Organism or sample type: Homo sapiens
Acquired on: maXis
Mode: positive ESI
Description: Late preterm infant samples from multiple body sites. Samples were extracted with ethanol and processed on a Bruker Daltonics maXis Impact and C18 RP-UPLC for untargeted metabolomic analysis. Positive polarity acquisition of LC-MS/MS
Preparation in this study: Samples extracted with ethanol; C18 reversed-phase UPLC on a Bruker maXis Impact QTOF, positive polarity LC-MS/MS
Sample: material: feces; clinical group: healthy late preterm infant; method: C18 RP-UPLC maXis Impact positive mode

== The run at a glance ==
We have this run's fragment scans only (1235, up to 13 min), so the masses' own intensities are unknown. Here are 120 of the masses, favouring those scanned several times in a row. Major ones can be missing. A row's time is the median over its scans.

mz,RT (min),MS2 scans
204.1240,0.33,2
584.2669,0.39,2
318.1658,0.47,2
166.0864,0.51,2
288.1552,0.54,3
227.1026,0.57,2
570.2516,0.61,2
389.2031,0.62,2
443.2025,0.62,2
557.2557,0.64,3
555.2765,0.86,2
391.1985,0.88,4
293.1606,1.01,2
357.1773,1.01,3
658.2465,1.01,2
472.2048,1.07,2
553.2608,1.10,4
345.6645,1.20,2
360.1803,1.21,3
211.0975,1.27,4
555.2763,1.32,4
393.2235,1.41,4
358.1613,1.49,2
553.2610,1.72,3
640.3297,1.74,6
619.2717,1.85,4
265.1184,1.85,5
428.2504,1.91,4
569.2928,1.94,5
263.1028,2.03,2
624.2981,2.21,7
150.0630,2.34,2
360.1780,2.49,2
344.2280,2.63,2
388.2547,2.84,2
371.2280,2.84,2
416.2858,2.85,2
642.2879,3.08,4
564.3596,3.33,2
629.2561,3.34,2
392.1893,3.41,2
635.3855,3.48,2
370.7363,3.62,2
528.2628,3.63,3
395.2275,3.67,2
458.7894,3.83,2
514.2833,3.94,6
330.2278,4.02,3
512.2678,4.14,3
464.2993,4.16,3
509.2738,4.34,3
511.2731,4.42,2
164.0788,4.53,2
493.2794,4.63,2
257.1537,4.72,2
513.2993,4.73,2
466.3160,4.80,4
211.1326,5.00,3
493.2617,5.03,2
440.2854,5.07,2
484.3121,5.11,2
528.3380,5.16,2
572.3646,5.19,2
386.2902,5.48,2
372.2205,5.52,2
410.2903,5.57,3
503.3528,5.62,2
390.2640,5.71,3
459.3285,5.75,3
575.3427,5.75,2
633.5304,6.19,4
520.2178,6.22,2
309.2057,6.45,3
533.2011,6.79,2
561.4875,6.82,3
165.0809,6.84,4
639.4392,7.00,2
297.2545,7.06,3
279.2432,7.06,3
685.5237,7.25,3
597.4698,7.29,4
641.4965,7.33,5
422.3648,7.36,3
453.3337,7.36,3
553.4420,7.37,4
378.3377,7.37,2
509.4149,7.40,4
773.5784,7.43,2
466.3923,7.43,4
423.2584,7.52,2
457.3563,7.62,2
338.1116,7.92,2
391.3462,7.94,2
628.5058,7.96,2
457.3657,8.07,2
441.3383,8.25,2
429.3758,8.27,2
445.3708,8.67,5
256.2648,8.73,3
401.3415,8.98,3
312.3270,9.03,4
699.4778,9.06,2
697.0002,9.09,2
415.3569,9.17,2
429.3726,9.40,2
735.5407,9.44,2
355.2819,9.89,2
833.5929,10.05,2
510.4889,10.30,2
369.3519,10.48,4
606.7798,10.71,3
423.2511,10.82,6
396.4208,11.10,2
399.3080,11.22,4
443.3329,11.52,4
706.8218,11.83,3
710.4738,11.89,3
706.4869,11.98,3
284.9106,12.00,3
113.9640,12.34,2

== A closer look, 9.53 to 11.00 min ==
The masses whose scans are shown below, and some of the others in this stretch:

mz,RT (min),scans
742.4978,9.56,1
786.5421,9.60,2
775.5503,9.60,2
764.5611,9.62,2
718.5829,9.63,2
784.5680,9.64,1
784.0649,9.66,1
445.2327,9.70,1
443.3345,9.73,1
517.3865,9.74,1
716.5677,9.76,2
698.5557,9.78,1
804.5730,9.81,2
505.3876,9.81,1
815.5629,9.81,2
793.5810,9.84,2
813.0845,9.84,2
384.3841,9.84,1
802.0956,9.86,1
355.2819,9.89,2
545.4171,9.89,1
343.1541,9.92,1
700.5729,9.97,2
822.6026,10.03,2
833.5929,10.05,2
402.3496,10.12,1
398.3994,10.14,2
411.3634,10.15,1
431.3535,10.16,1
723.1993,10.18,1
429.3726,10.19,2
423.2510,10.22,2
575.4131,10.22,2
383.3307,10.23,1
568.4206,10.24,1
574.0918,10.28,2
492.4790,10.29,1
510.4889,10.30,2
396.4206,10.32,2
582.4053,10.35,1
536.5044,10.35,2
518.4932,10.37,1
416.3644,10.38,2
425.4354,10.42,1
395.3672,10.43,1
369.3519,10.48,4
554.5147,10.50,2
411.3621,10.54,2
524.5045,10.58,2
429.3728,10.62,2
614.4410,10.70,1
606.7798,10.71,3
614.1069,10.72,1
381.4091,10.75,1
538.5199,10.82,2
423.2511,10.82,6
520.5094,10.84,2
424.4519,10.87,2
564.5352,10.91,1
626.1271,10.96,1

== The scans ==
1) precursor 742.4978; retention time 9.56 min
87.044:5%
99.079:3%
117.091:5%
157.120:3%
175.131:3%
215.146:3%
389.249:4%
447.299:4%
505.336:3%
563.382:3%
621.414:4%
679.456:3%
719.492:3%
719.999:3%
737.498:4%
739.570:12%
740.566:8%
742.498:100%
By mass alone: 117.091 C6H13O2+, 87.044 C4H7O2+.

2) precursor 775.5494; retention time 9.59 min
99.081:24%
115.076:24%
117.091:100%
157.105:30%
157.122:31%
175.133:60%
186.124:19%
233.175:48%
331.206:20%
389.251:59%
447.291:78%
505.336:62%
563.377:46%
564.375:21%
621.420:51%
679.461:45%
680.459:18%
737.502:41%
By mass alone: 157.122 C9H17O2+, 117.091 C6H13O2+, 115.076 C6H11O2+, 99.081 C6H11O+.

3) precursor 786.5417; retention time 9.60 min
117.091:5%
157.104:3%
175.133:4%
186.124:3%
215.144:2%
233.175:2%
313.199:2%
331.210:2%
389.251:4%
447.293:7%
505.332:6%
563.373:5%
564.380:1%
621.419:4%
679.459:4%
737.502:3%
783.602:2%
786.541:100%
Tentative composition C44H78NNaO7P+. This ion alone may not settle the call.

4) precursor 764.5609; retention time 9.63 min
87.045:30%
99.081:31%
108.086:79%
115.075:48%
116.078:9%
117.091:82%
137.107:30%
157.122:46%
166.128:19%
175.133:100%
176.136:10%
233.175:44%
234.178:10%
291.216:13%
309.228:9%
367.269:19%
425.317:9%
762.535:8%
Tentative composition C44H79NO7P+. This scan alone may not settle the call. Estimated probability 0.70.
Peaks: m/z 87.045 C4H7O2+; m/z 99.081 C6H11O+; m/z 115.075 C6H11O2+; m/z 117.091 C6H13O2+; m/z 157.122 C9H17O2+; m/z 175.133 C9H19O3+; m/z 233.175 C12H25O4+; m/z 425.317 C25H46O3P+

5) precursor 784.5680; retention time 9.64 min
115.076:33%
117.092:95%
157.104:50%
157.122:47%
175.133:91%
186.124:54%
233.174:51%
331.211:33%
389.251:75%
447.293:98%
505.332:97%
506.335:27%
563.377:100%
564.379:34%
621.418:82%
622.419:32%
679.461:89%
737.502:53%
Tentative composition C44H83NO6PS+. This scan alone may not settle the call.

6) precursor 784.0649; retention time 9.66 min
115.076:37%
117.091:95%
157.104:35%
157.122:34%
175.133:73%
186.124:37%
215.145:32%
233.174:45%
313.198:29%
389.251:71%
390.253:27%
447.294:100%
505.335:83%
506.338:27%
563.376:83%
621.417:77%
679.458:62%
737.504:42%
By mass alone: 157.122 C9H17O2+, 117.091 C6H13O2+, 115.076 C6H11O2+.

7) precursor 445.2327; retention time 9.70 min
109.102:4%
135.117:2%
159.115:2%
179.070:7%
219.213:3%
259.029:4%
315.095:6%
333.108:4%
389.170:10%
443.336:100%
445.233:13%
Tentative composition C20H39NaO7P+. Much of the strong signal is not assigned to this ion.

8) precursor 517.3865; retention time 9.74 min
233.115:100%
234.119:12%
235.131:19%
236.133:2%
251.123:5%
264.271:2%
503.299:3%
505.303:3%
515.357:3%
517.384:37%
C30H54NaO5+; most likely C30H54O5 as [M+Na]+. No structure assigned. Estimated probability 0.88.
Peaks: m/z 233.115 C12H18NaO3+; m/z 235.131 C12H20NaO3+; m/z 517.384 C30H54NaO5+ (precursor)

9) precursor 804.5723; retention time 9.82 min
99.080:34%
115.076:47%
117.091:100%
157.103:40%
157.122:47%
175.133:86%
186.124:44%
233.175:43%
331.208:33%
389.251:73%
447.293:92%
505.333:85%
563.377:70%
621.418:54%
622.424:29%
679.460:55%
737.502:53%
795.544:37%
By mass alone: 157.122 C9H17O2+, 117.091 C6H13O2+, 115.076 C6H11O2+, 99.080 C6H11O+.

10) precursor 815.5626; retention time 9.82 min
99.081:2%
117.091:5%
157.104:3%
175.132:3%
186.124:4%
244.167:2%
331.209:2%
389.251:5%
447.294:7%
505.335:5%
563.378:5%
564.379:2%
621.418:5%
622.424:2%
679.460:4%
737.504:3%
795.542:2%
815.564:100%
By mass alone: 117.091 C6H13O2+, 99.081 C6H11O+.

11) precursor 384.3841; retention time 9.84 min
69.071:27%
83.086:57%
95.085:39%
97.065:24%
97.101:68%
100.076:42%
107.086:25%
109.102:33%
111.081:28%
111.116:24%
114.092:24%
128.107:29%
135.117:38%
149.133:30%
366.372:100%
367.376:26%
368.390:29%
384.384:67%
C24H50NO2+; most likely C24H49NO2 as [M+H]+. No structure assigned. Estimated probability 0.93. Likely class: Fatty Acyls.
Peaks: m/z 83.086 C6H11+; m/z 95.085 C7H11+; m/z 97.065 C6H9O+; m/z 97.101 C7H13+; m/z 100.076 C5H10NO+; m/z 107.086 C8H11+; m/z 109.102 C8H13+; m/z 111.081 C7H11O+; m/z 111.116 C8H15+; m/z 114.092 C6H12NO+; m/z 128.107 C7H14NO+; m/z 135.117 C10H15+; m/z 149.133 C11H17+; m/z 384.384 C24H50NO2+ (precursor)

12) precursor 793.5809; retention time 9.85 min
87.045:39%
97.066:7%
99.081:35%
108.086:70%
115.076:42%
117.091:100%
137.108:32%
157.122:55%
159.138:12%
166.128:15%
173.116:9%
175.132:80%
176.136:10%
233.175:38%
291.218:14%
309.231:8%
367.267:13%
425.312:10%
By mass alone: 159.138 C9H19O2+, 157.122 C9H17O2+, 137.108 C8H13N2+, 117.091 C6H13O2+, 115.076 C6H11O2+, 99.081 C6H11O+.

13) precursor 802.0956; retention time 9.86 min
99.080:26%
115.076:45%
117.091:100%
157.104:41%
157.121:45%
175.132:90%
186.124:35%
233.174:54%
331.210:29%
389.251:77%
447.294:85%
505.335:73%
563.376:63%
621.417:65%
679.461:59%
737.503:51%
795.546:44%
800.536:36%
By mass alone: 117.091 C6H13O2+, 115.076 C6H11O2+, 99.080 C6H11O+.

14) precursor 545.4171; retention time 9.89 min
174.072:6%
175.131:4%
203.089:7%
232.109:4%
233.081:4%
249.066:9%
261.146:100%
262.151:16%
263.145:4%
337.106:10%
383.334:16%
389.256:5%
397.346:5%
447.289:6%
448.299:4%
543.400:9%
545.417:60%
Tentative composition C32H58NaO5+. This scan alone may not settle the call. Estimated probability 0.78.
Peaks: m/z 203.089 C7H16NaO5+; m/z 261.146 C14H22NaO3+; m/z 545.417 C32H58NaO5+ (precursor)

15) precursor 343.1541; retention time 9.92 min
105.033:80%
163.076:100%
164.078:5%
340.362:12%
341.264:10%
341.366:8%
[M+H]+ of C20H22O5; best candidate, uncertain: Di(propylene glycol) dibenzoate, CC(COCC(C)OC(=O)c1ccccc1)OC(=O)c1ccccc1. Estimated probability 0.60. Likely class: Benzene and substituted derivatives.
Structure candidates for C20H22O5 [M+H]+, most likely first: Di(propylene glycol) dibenzoate, CC(COCC(C)OC(=O)c1ccccc1)OC(=O)c1ccccc1 (0.60); 2-(2-benzoyloxypropoxy)propyl benzoate, CC(COC(=O)c1ccccc1)OCC(C)OC(=O)c1ccccc1 (0.11); 3-(3-benzoyloxypropoxy)propyl benzoate, O=C(OCCCOCCCOC(=O)c1ccccc1)c1ccccc1 (0.10); 2-(1-benzoyloxypropan-2-yloxy)propyl benzoate, CC(COC(=O)c1ccccc1)OC(C)COC(=O)c1ccccc1 (0.09); something else (0.10)
Peaks: m/z 105.033 C7H5O+; m/z 163.076 C10H11O2+

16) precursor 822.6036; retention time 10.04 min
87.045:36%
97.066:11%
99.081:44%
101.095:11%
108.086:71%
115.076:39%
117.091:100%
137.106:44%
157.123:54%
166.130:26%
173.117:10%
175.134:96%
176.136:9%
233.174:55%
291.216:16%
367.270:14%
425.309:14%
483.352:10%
By mass alone: 173.117 C9H17O3+, 117.091 C6H13O2+, 99.081 C6H11O+.

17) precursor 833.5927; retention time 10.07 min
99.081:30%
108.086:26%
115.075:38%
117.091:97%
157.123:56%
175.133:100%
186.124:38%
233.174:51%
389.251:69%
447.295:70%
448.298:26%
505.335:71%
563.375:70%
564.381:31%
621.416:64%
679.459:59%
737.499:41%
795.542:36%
By mass alone: 157.123 C9H17O2+, 117.091 C6H13O2+, 115.075 C6H11O2+, 99.081 C6H11O+.

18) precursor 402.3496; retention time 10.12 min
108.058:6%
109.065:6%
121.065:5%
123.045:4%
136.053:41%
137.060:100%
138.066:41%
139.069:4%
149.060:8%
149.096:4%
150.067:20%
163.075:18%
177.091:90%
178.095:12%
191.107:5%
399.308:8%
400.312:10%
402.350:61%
By mass alone: 138.066 C6H8N3O+, 109.065 C7H9O+.

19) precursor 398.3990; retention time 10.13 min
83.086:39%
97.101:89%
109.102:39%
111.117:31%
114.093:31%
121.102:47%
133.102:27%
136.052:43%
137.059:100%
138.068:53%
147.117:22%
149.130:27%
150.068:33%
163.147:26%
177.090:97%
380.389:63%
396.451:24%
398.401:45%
Tentative composition C25H52NO2+. This scan alone may not settle the call.

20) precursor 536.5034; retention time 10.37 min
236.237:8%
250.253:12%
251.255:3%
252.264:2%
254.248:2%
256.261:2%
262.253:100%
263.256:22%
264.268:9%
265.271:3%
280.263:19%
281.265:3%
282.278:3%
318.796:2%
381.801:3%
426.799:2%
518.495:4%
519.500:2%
Tentatively the lipid Cer 34:2;O2 (C34H65NO3, [M+H]+). Estimated probability 0.54.
Peaks: m/z 250.253 C17H32N+; m/z 262.253 C18H32N+; m/z 280.263 C18H34NO+; m/z 518.495 C34H64NO2+ loss of H2O

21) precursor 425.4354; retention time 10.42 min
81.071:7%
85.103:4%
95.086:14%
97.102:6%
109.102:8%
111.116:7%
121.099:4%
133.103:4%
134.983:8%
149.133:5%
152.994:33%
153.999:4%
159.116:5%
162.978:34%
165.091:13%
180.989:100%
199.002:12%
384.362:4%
C28H57O2+; most likely C28H56O2 as [M+H]+. No structure assigned. Much of the strong signal is not assigned to this ion.

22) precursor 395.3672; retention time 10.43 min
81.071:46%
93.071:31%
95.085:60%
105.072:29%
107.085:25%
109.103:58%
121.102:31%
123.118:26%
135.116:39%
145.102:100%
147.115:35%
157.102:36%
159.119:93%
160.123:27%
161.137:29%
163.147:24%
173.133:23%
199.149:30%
Composition C29H47+; not identified further. This scan alone may not settle the call.

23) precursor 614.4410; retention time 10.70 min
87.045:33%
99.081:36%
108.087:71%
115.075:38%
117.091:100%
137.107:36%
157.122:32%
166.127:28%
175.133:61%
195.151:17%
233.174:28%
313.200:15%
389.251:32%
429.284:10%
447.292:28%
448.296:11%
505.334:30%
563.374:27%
By mass alone: 157.122 C9H17O2+, 117.091 C6H13O2+, 115.075 C6H11O2+, 99.081 C6H11O+, 87.045 C4H7O2+.

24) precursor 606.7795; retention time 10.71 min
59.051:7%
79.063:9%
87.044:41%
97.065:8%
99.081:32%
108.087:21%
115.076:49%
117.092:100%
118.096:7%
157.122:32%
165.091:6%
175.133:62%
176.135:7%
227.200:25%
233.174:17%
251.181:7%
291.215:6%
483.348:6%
By mass alone: 157.122 C9H17O2+, 97.065 C6H9O+, 87.044 C4H7O2+.

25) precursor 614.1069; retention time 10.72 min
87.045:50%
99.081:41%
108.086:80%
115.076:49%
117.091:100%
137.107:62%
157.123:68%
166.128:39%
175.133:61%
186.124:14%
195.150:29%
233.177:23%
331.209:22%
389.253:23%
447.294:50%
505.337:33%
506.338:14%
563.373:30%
By mass alone: 157.123 C9H17O2+, 137.107 C8H13N2+, 117.091 C6H13O2+, 115.076 C6H11O2+, 99.081 C6H11O+.

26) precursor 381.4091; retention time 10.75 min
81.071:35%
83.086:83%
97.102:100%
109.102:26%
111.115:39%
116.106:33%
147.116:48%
Tentative composition C26H53O+. Estimated probability 0.70.
Peaks: m/z 83.086 C6H11+; m/z 97.102 C7H13+; m/z 109.102 C8H13+

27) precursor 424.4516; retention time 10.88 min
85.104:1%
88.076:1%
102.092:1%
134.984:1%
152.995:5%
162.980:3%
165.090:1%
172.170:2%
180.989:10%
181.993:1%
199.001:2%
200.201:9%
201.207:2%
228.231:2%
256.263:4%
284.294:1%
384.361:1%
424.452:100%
Composition C28H58NO+; not identified further. This scan alone may not settle the call.

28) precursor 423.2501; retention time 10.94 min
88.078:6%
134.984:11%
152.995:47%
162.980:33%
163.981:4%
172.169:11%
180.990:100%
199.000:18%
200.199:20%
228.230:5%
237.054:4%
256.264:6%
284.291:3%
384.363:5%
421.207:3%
[M+H]+ of C20H39O7P; best candidate, uncertain: dibutyl 2-dibutoxyphosphorylbutanedioate, CCCCOC(=O)CC(C(=O)OCCCC)P(=O)(OCCCC)OCCCC. Estimated probability 0.61.
Structure candidates for C20H39O7P [M+H]+, most likely first: dibutyl 2-dibutoxyphosphorylbutanedioate, CCCCOC(=O)CC(C(=O)OCCCC)P(=O)(OCCCC)OCCCC (0.61); something else (0.39)
Peaks: m/z 134.984 C3H4O4P+; m/z 152.995 C3H6O5P+; m/z 162.980 C4H4O5P+; m/z 180.990 C4H6O6P+; m/z 199.000 C4H8O7P+

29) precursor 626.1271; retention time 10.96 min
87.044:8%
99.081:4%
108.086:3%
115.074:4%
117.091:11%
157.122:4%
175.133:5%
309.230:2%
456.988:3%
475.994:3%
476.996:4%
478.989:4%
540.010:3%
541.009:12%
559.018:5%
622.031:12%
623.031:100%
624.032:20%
By mass alone: 117.091 C6H13O2+, 87.044 C4H7O2+.

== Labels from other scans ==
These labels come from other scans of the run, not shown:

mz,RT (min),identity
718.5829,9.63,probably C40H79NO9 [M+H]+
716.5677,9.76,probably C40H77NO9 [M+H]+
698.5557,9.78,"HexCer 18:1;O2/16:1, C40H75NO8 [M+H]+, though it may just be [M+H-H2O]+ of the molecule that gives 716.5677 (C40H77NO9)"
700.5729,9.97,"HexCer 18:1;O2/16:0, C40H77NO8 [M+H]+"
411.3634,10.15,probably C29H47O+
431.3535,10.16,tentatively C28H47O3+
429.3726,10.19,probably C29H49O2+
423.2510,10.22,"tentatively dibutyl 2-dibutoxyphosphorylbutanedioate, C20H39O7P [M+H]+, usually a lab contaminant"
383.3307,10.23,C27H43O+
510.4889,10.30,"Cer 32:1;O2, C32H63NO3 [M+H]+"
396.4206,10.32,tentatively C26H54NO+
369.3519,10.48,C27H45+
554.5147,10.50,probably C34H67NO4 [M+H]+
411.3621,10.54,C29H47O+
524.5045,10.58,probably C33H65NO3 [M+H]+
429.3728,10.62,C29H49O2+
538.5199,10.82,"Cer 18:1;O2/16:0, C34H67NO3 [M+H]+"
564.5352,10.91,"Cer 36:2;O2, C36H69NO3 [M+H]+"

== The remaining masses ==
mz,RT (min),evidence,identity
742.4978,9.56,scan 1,unknown
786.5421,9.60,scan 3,tentatively C44H78NNaO7P+
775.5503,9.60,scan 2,unknown
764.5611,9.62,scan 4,tentatively C44H79NO7P+
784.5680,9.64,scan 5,tentatively C44H83NO6PS+
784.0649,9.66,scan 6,unknown
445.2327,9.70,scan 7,tentatively C20H39NaO7P+ (the spectrum may be mixed)
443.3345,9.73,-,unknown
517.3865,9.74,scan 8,probably C30H54O5 [M+Na]+
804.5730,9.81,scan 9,unknown
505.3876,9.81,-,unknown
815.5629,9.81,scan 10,unknown
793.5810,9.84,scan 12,unknown
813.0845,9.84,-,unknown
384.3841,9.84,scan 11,probably C24H49NO2 [M+H]+
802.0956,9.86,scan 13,unknown
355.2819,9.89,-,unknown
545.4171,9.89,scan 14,tentatively C32H58NaO5+
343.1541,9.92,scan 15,"tentatively Di(propylene glycol) dibenzoate, C20H22O5 [M+H]+, usually a lab contaminant"
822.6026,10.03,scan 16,unknown
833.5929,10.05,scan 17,unknown
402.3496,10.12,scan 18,unknown
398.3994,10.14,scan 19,tentatively C25H52NO2+
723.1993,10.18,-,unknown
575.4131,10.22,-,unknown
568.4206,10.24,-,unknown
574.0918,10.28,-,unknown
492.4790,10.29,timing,probably [M+H-H2O]+ of the molecule that gives 510.4889 (Cer 32:1;O2)
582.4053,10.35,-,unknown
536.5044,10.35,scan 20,"tentatively Cer 34:2;O2, C34H65NO3 [M+H]+"
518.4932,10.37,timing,probably [M+H-H2O]+ of the molecule that gives 536.5044 (tentatively Cer 34:2;O2)
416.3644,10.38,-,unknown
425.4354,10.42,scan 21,probably C28H56O2 [M+H]+ (the spectrum may be mixed)
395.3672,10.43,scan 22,probably C29H47+
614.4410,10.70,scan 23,unknown
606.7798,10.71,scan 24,unknown
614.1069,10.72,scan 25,unknown
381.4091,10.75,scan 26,tentatively C26H53O+
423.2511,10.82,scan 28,"tentatively dibutyl 2-dibutoxyphosphorylbutanedioate, C20H39O7P [M+H]+, usually a lab contaminant"
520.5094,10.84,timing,probably [M+H-H2O]+ of the molecule that gives 538.5199 (Cer 18:1;O2/16:0)
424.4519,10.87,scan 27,probably C28H58NO+
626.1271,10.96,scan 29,unknown

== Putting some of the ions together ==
- At 10.30 min, 2 masses probably come from one molecule, Cer 32:1;O2 (C32H63NO3): 510.4889 [M+H]+ and 492.4790 [M+H-H2O]+.
- At 10.35 min, 2 masses probably come from one molecule, tentatively Cer 34:2;O2 (C34H65NO3): 536.5044 [M+H]+ and 518.4932 [M+H-H2O]+.
- At 10.82 min, 2 masses probably come from one molecule, Cer 18:1;O2/16:0 (C34H67NO3): 538.5199 [M+H]+ and 520.5094 [M+H-H2O]+.